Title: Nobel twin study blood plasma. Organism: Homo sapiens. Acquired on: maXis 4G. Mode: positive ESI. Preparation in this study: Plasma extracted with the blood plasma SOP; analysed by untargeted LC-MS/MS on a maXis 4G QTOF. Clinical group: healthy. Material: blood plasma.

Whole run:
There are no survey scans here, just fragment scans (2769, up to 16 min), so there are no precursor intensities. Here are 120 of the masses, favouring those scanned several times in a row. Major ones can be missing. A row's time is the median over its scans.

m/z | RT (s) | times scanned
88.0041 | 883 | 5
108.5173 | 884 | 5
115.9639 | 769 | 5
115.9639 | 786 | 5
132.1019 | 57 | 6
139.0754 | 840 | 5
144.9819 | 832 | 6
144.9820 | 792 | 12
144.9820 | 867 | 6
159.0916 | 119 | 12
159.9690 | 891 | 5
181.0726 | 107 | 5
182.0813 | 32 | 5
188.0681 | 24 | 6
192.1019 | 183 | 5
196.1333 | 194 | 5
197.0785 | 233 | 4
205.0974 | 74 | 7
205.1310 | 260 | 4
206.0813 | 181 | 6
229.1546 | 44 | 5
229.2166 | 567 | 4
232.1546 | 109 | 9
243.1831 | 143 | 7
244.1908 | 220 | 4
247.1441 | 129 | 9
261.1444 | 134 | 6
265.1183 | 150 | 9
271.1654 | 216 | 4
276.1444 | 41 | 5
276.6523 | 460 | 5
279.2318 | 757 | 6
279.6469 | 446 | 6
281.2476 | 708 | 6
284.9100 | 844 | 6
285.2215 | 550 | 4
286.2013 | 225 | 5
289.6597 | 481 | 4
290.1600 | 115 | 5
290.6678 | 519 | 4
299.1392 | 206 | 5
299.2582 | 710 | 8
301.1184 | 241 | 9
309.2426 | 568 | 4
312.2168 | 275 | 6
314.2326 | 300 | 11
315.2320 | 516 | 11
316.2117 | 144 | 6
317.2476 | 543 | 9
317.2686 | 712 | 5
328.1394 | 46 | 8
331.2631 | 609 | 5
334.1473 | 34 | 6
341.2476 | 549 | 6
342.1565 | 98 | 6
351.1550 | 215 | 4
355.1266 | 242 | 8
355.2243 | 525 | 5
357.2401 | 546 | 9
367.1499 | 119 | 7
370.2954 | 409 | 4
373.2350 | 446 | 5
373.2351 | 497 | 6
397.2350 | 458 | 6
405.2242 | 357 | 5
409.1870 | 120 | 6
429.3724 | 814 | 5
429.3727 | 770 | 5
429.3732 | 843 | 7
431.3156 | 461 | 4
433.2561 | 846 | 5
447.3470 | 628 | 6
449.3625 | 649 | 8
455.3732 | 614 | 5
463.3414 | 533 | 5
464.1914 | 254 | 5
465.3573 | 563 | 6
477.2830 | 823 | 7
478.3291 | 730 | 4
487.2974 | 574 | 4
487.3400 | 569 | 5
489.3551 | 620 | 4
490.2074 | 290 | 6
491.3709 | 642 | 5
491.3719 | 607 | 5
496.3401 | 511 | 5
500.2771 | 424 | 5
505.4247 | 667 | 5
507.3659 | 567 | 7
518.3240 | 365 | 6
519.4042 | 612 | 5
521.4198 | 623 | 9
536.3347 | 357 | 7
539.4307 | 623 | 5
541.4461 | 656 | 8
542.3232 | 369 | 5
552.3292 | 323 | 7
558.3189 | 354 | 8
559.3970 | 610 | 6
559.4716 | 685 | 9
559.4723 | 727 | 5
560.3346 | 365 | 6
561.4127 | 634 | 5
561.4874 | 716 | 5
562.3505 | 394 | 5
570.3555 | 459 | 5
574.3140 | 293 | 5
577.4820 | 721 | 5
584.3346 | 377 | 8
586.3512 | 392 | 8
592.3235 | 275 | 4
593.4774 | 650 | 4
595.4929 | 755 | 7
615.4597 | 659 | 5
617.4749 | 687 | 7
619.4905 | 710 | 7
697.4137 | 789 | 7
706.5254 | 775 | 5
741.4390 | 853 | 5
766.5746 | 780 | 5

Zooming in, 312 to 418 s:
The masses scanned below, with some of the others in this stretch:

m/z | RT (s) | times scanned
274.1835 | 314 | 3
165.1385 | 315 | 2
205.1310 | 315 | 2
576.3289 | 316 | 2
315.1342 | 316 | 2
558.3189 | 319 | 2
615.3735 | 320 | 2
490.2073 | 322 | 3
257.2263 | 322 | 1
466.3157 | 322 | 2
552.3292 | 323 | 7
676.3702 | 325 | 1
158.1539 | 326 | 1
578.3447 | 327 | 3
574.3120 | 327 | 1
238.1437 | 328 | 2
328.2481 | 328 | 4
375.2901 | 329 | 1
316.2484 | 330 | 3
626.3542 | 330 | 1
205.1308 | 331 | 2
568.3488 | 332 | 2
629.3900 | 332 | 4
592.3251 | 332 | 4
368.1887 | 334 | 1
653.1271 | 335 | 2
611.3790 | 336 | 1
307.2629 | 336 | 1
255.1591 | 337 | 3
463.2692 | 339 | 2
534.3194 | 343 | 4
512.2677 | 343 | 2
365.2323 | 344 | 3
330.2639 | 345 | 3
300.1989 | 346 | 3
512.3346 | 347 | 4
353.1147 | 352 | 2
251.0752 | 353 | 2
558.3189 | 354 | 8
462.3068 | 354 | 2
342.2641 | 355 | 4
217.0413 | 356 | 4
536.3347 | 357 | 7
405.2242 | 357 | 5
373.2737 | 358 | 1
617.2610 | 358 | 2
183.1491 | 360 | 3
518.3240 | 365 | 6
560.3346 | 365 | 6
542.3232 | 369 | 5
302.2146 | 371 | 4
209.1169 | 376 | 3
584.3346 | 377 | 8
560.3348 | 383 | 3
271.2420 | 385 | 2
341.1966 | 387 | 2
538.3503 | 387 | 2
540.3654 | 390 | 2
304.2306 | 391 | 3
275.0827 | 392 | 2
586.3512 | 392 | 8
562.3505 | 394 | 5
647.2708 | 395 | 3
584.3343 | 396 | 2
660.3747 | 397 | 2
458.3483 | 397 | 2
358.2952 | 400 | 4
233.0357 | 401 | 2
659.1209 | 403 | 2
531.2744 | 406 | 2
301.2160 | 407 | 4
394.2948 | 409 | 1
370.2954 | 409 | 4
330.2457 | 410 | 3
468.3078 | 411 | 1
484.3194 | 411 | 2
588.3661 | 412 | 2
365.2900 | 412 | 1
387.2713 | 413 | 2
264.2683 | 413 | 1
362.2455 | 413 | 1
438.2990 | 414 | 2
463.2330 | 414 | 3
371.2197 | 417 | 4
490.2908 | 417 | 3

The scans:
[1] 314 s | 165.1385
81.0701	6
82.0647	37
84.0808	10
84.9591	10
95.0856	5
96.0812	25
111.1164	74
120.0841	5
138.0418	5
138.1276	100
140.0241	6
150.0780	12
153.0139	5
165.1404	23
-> Fragments: 138.1276 C9H16N+, 111.1164 C8H15+. Ion C10H17N2+, likely [M+H]+ of C10H16N2; structure open. (p = 0.93)

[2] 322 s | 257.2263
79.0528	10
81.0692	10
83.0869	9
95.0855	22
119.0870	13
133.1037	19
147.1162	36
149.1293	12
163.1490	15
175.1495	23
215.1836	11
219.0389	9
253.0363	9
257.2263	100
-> The ion is C19H29+.

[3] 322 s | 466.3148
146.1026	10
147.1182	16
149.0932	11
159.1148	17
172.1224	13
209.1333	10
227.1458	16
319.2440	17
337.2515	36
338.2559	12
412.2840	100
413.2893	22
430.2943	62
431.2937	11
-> Mass differences fit 2 H2O to 430.2943, 3 H2O to 412.2840. Peaks explained: 430.2943 C26H40NO4+, 412.2840 C26H38NO3+, 337.2515 C24H33O+. Ion formula probably C26H44NO6+. (p = 0.68) Class: Steroids and steroid derivatives.

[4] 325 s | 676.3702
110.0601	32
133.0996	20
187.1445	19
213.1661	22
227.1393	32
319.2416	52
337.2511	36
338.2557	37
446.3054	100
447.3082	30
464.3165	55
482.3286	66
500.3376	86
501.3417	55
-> Mass differences fit C6H8O6 to 500.3376. Ion formula probably C36H54NO11+. (p = 0.69)

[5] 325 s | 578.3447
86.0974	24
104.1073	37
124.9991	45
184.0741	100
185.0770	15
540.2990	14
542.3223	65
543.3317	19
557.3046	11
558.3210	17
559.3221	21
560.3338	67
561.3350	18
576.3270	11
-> Mass differences fit H2O to 560.3338, 2 H2O to 542.3223. Probably PC 20:2;O, C28H52NO9P, as [M+H]+. (p = 0.73)

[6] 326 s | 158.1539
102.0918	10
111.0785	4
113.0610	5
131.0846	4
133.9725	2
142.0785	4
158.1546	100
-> Mass differences fit C4H8 to 102.0918. Ion C9H20NO+, likely [M+H]+ of C9H19NO; structure open.

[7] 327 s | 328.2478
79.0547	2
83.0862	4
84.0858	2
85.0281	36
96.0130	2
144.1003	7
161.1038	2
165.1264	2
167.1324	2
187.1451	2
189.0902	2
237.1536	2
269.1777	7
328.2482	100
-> Ion formula probably C18H34NO4+. (p = 0.88)

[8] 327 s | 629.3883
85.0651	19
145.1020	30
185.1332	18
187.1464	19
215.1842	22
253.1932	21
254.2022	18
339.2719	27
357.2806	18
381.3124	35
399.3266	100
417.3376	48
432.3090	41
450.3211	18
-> Ion formula probably C33H57O11+. This scan alone may not settle the call.

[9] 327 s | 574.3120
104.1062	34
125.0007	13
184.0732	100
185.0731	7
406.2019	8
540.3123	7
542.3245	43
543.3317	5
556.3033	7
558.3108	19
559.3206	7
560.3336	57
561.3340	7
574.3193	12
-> Ion formula probably C28H49NO9P+. This scan alone may not settle the call. (p = 0.85).
Structure candidates for C28H50NO10P [M+H-H2O]+, most likely first: 2-(prostaglandin H2)-glycero-3-phosphocholine, CCCCCC(O)C=CC1C2CC(OO2)C1CC=CCCCC(=O)OC(CO)COP(=O)([O-])OCC[N+](C)(C)C (0.10); 2-(prostaglandin E2)-glycero-3-phosphocholine, CCCCCC(O)C=CC1C(O)CC(=O)C1CC=CCCCC(=O)OC(CO)COP(=O)([O-])OCC[N+](C)(C)C (0.10); something else (0.80)

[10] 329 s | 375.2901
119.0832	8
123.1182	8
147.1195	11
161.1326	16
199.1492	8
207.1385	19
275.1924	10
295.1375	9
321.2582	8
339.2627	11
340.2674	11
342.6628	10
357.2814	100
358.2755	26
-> Ion formula probably C24H39O3+.

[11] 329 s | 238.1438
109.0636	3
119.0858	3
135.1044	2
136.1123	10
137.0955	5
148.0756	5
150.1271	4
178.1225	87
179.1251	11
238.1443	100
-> Mass differences fit C2H4O2 to 178.1225. Ion C13H20NO3+, likely [M+H]+ of C13H19NO3; structure open. (p = 0.86)

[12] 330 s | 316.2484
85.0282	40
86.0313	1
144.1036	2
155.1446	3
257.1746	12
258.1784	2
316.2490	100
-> The ion is C17H34NO4+. (p = 1.00)

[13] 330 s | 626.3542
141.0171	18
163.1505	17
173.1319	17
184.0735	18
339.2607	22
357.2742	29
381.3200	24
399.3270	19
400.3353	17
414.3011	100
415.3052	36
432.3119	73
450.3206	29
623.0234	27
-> Mass differences fit C6H8O6 to 450.3206. Ion C32H52NO11+, likely [M+H]+ of C32H51NO11; structure open. (p = 0.83)

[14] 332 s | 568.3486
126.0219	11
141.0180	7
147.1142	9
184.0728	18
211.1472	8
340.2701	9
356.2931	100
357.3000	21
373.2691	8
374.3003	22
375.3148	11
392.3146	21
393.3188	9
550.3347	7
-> Mass differences fit C6H8O6 to 392.3146. Peaks explained: 392.3146 C24H42NO3+, 356.2931 C24H38NO+. Ion C30H50NO9+, likely [M+H]+ of C30H49NO9; structure open. (p = 0.78). Class: Steroids and steroid derivatives.
Structure candidates for C30H49NO9 [M+H]+, most likely first: CC(CCC(N)=O)C1CCC2C3CCC4CC(OC5OC(C(=O)O)C(O)C(O)C5O)CCC4(C)C3CC(O)C12C (in silico) (0.10); CC(CCC(=O)O)C1CCC2C3CCC4CC(N)CCC4(C)C3CC(OC3OC(C(=O)O)C(O)C(O)C3O)C12C (in silico) (0.03); something else (0.87)

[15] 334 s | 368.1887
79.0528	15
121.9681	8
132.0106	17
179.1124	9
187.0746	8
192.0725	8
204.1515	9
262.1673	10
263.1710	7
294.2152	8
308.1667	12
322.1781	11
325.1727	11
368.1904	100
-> Mass differences fit C2H4O2 to 308.1667. Ion formula probably C19H30NO4S+. This spectrum alone may not be enough to confirm it.

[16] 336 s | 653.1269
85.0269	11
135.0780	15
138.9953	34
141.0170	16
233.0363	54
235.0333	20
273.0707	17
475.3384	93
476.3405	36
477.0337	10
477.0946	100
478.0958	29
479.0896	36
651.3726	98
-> Mass differences fit C6H8O6 to 477.0946.

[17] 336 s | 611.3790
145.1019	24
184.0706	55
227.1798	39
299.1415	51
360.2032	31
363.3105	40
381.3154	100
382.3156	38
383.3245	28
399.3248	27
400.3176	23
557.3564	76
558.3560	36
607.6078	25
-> Unassigned.

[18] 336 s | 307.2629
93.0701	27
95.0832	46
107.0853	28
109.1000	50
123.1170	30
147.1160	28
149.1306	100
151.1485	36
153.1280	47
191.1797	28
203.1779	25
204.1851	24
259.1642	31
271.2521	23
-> The ion is C20H35O2+.

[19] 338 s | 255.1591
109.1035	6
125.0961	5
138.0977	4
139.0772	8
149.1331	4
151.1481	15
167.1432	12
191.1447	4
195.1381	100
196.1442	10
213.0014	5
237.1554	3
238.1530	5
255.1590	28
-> Mass differences fit C2H4O2 to 195.1381. Ion C14H23O4+, likely [M+H]+ of C14H22O4; structure open. This scan alone may not settle the call. (p = 0.85)

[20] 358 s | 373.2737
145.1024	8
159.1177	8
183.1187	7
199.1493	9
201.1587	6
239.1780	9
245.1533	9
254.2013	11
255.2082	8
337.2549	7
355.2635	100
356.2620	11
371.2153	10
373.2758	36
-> The ion is C24H37O3+. (p = 1.00) Class: Steroids and steroid derivatives.

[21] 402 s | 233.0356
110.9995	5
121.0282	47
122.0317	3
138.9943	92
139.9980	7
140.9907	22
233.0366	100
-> Peaks explained: 138.9943 C7H4ClO+, 121.0282 C7H5O2+, 110.9995 C6H4Cl+. Ion C13H10ClO2+, likely [M+H]+ of C13H9ClO2; structure open. (p = 0.98)

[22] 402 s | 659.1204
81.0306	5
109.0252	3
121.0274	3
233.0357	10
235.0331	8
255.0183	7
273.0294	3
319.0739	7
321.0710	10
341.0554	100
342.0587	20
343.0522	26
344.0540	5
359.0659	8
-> The ion is C34H30Cl2NaO8+. (p = 1.00) Class: Benzene and substituted derivatives.

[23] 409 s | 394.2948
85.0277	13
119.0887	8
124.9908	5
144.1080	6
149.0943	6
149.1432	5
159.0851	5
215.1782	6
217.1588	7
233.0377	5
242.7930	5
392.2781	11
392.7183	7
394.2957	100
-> Ion formula probably C23H40NO4+.

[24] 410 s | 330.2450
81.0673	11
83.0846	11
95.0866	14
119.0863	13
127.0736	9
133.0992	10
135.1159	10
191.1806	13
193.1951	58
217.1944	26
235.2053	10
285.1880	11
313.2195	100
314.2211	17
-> Mass differences fit C2H7N to 285.1880. Ion formula probably C18H36NO2S+. This scan alone may not settle the call. (p = 0.82)

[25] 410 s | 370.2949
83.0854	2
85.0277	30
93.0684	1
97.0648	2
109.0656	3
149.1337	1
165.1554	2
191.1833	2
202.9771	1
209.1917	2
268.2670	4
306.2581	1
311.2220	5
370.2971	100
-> Mass differences fit C3H9N to 311.2220. By mass alone: 97.0648 C6H9O+, 83.0854 C6H11+.

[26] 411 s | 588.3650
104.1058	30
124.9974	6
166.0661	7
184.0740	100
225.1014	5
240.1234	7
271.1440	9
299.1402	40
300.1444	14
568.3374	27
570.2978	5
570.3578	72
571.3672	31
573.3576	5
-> The ion is C30H55NO8P+. This scan alone may not settle the call.

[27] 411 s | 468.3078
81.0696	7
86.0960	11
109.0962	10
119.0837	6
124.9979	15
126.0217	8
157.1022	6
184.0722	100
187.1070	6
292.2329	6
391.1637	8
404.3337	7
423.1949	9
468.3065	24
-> The ion is C22H47NO7P+. (p = 0.97)

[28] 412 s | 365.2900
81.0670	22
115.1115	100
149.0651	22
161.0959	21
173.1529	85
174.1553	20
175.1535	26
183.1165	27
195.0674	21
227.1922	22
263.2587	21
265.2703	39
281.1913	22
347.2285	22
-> Ion formula probably C19H41O6+. This scan alone may not settle the call. Some main peaks are unassigned, so the spectrum may be mixed.

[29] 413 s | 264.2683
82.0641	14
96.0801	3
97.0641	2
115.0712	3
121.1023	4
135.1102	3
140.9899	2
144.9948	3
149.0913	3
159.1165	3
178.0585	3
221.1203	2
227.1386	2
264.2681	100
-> Ion formula probably C18H34N+. This scan alone may not settle the call.

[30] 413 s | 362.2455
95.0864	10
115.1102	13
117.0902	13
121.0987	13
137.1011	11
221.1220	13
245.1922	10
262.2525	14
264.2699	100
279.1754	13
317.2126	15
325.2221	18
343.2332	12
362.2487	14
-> Fragments: 262.2525 C18H32N+, 95.0864 C7H11+. The ion is C18H37NO4P+.

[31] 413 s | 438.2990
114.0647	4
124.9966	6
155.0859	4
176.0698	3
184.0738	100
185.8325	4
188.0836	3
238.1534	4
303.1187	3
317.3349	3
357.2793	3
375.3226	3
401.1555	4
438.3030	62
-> Candidate ion formulas, none certain: C21H45NO6P+, score 0.08.

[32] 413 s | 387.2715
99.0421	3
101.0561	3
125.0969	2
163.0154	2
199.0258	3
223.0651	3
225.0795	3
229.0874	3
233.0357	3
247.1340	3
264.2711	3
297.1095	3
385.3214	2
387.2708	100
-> Ion formula probably C19H40NaO6+. This ion alone may not settle the call.

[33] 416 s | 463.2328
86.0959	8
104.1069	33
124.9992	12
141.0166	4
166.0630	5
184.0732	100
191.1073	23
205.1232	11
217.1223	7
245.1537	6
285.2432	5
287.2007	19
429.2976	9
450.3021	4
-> Mass differences fit C6H8O6 to 287.2007. By mass alone: 104.1069 C5H14NO+, 86.0959 C5H12N+. Commonly read as 104.1069 (choline), though other structures fit.

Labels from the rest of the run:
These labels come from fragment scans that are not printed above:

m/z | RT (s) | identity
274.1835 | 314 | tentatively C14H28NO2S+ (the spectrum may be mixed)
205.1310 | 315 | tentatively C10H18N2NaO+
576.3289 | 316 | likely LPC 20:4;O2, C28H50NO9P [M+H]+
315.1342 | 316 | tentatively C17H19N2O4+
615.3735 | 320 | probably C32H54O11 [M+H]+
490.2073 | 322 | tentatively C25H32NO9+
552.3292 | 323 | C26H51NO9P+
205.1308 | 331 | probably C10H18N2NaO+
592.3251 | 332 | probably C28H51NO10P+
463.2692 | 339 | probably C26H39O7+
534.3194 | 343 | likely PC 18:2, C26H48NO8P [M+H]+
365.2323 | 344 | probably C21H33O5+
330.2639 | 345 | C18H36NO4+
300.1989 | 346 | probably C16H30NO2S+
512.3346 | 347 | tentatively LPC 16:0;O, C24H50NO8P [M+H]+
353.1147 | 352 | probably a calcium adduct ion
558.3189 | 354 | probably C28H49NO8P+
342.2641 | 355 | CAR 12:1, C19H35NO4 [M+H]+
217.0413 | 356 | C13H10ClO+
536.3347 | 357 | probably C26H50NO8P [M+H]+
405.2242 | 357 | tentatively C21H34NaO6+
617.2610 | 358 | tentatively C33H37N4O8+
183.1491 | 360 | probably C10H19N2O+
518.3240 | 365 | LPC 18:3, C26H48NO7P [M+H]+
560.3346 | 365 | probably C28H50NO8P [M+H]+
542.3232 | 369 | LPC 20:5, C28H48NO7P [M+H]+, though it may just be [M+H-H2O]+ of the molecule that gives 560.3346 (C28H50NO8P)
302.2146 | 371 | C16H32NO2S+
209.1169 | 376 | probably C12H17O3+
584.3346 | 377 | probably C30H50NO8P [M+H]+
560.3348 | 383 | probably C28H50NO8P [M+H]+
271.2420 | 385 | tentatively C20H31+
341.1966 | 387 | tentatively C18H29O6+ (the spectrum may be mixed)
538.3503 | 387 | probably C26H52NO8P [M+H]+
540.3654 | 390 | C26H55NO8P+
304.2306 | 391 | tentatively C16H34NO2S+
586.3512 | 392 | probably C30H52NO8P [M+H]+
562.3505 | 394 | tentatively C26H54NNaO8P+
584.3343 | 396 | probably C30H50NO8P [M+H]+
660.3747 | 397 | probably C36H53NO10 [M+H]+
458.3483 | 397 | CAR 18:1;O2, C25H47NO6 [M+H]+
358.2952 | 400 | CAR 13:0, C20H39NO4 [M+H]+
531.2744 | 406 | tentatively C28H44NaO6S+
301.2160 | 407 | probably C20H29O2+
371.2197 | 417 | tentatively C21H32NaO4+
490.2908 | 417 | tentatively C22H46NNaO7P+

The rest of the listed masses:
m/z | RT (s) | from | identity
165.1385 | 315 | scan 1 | probably C10H16N2 [M+H]+
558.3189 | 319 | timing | probably [M+H-H2O]+ of the molecule that gives 576.3289 (likely LPC 20:4;O2)
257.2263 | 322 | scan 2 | probably C19H29+
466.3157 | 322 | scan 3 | tentatively C26H44NO6+
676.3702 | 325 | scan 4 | tentatively C36H54NO11+
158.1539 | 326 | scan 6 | probably C9H19NO [M+H]+
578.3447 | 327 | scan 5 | likely PC 20:2;O, C28H52NO9P [M+H]+
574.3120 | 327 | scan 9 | tentatively C28H49NO9P+
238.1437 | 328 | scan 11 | probably C13H19NO3 [M+H]+
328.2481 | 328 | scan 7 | tentatively C18H34NO4+
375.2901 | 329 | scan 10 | tentatively C24H39O3+
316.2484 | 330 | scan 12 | C17H34NO4+
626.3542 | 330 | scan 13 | probably C32H51NO11 [M+H]+
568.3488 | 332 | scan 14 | probably C30H49NO9 [M+H]+
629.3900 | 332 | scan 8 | tentatively C33H57O11+
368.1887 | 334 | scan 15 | tentatively C19H30NO4S+
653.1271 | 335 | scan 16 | unknown
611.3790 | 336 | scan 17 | unknown
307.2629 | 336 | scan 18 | probably C20H35O2+
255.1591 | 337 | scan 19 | probably C14H22O4 [M+H]+
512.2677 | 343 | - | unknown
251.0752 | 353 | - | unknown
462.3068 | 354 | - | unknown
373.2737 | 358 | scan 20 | C24H37O3+
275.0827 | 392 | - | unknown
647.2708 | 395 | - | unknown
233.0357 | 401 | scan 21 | probably C13H9ClO2 [M+H]+
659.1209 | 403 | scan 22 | C34H30Cl2NaO8+
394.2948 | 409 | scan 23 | tentatively C23H40NO4+
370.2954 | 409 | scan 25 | unknown
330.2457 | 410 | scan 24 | tentatively C18H36NO2S+
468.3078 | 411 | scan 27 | C22H47NO7P+
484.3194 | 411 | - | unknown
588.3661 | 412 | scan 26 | probably C30H55NO8P+
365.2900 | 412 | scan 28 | tentatively C19H41O6+ (the spectrum may be mixed)
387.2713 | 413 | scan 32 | tentatively C19H40NaO6+
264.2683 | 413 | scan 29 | tentatively C18H34N+
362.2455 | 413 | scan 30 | probably C18H37NO4P+
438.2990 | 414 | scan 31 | unknown
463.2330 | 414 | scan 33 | unknown

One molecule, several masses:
- At 316 s, 2 masses probably come from one molecule, likely LPC 20:4;O2 (C28H50NO9P): 576.3289 [M+H]+ and 558.3189 [M+H-H2O]+.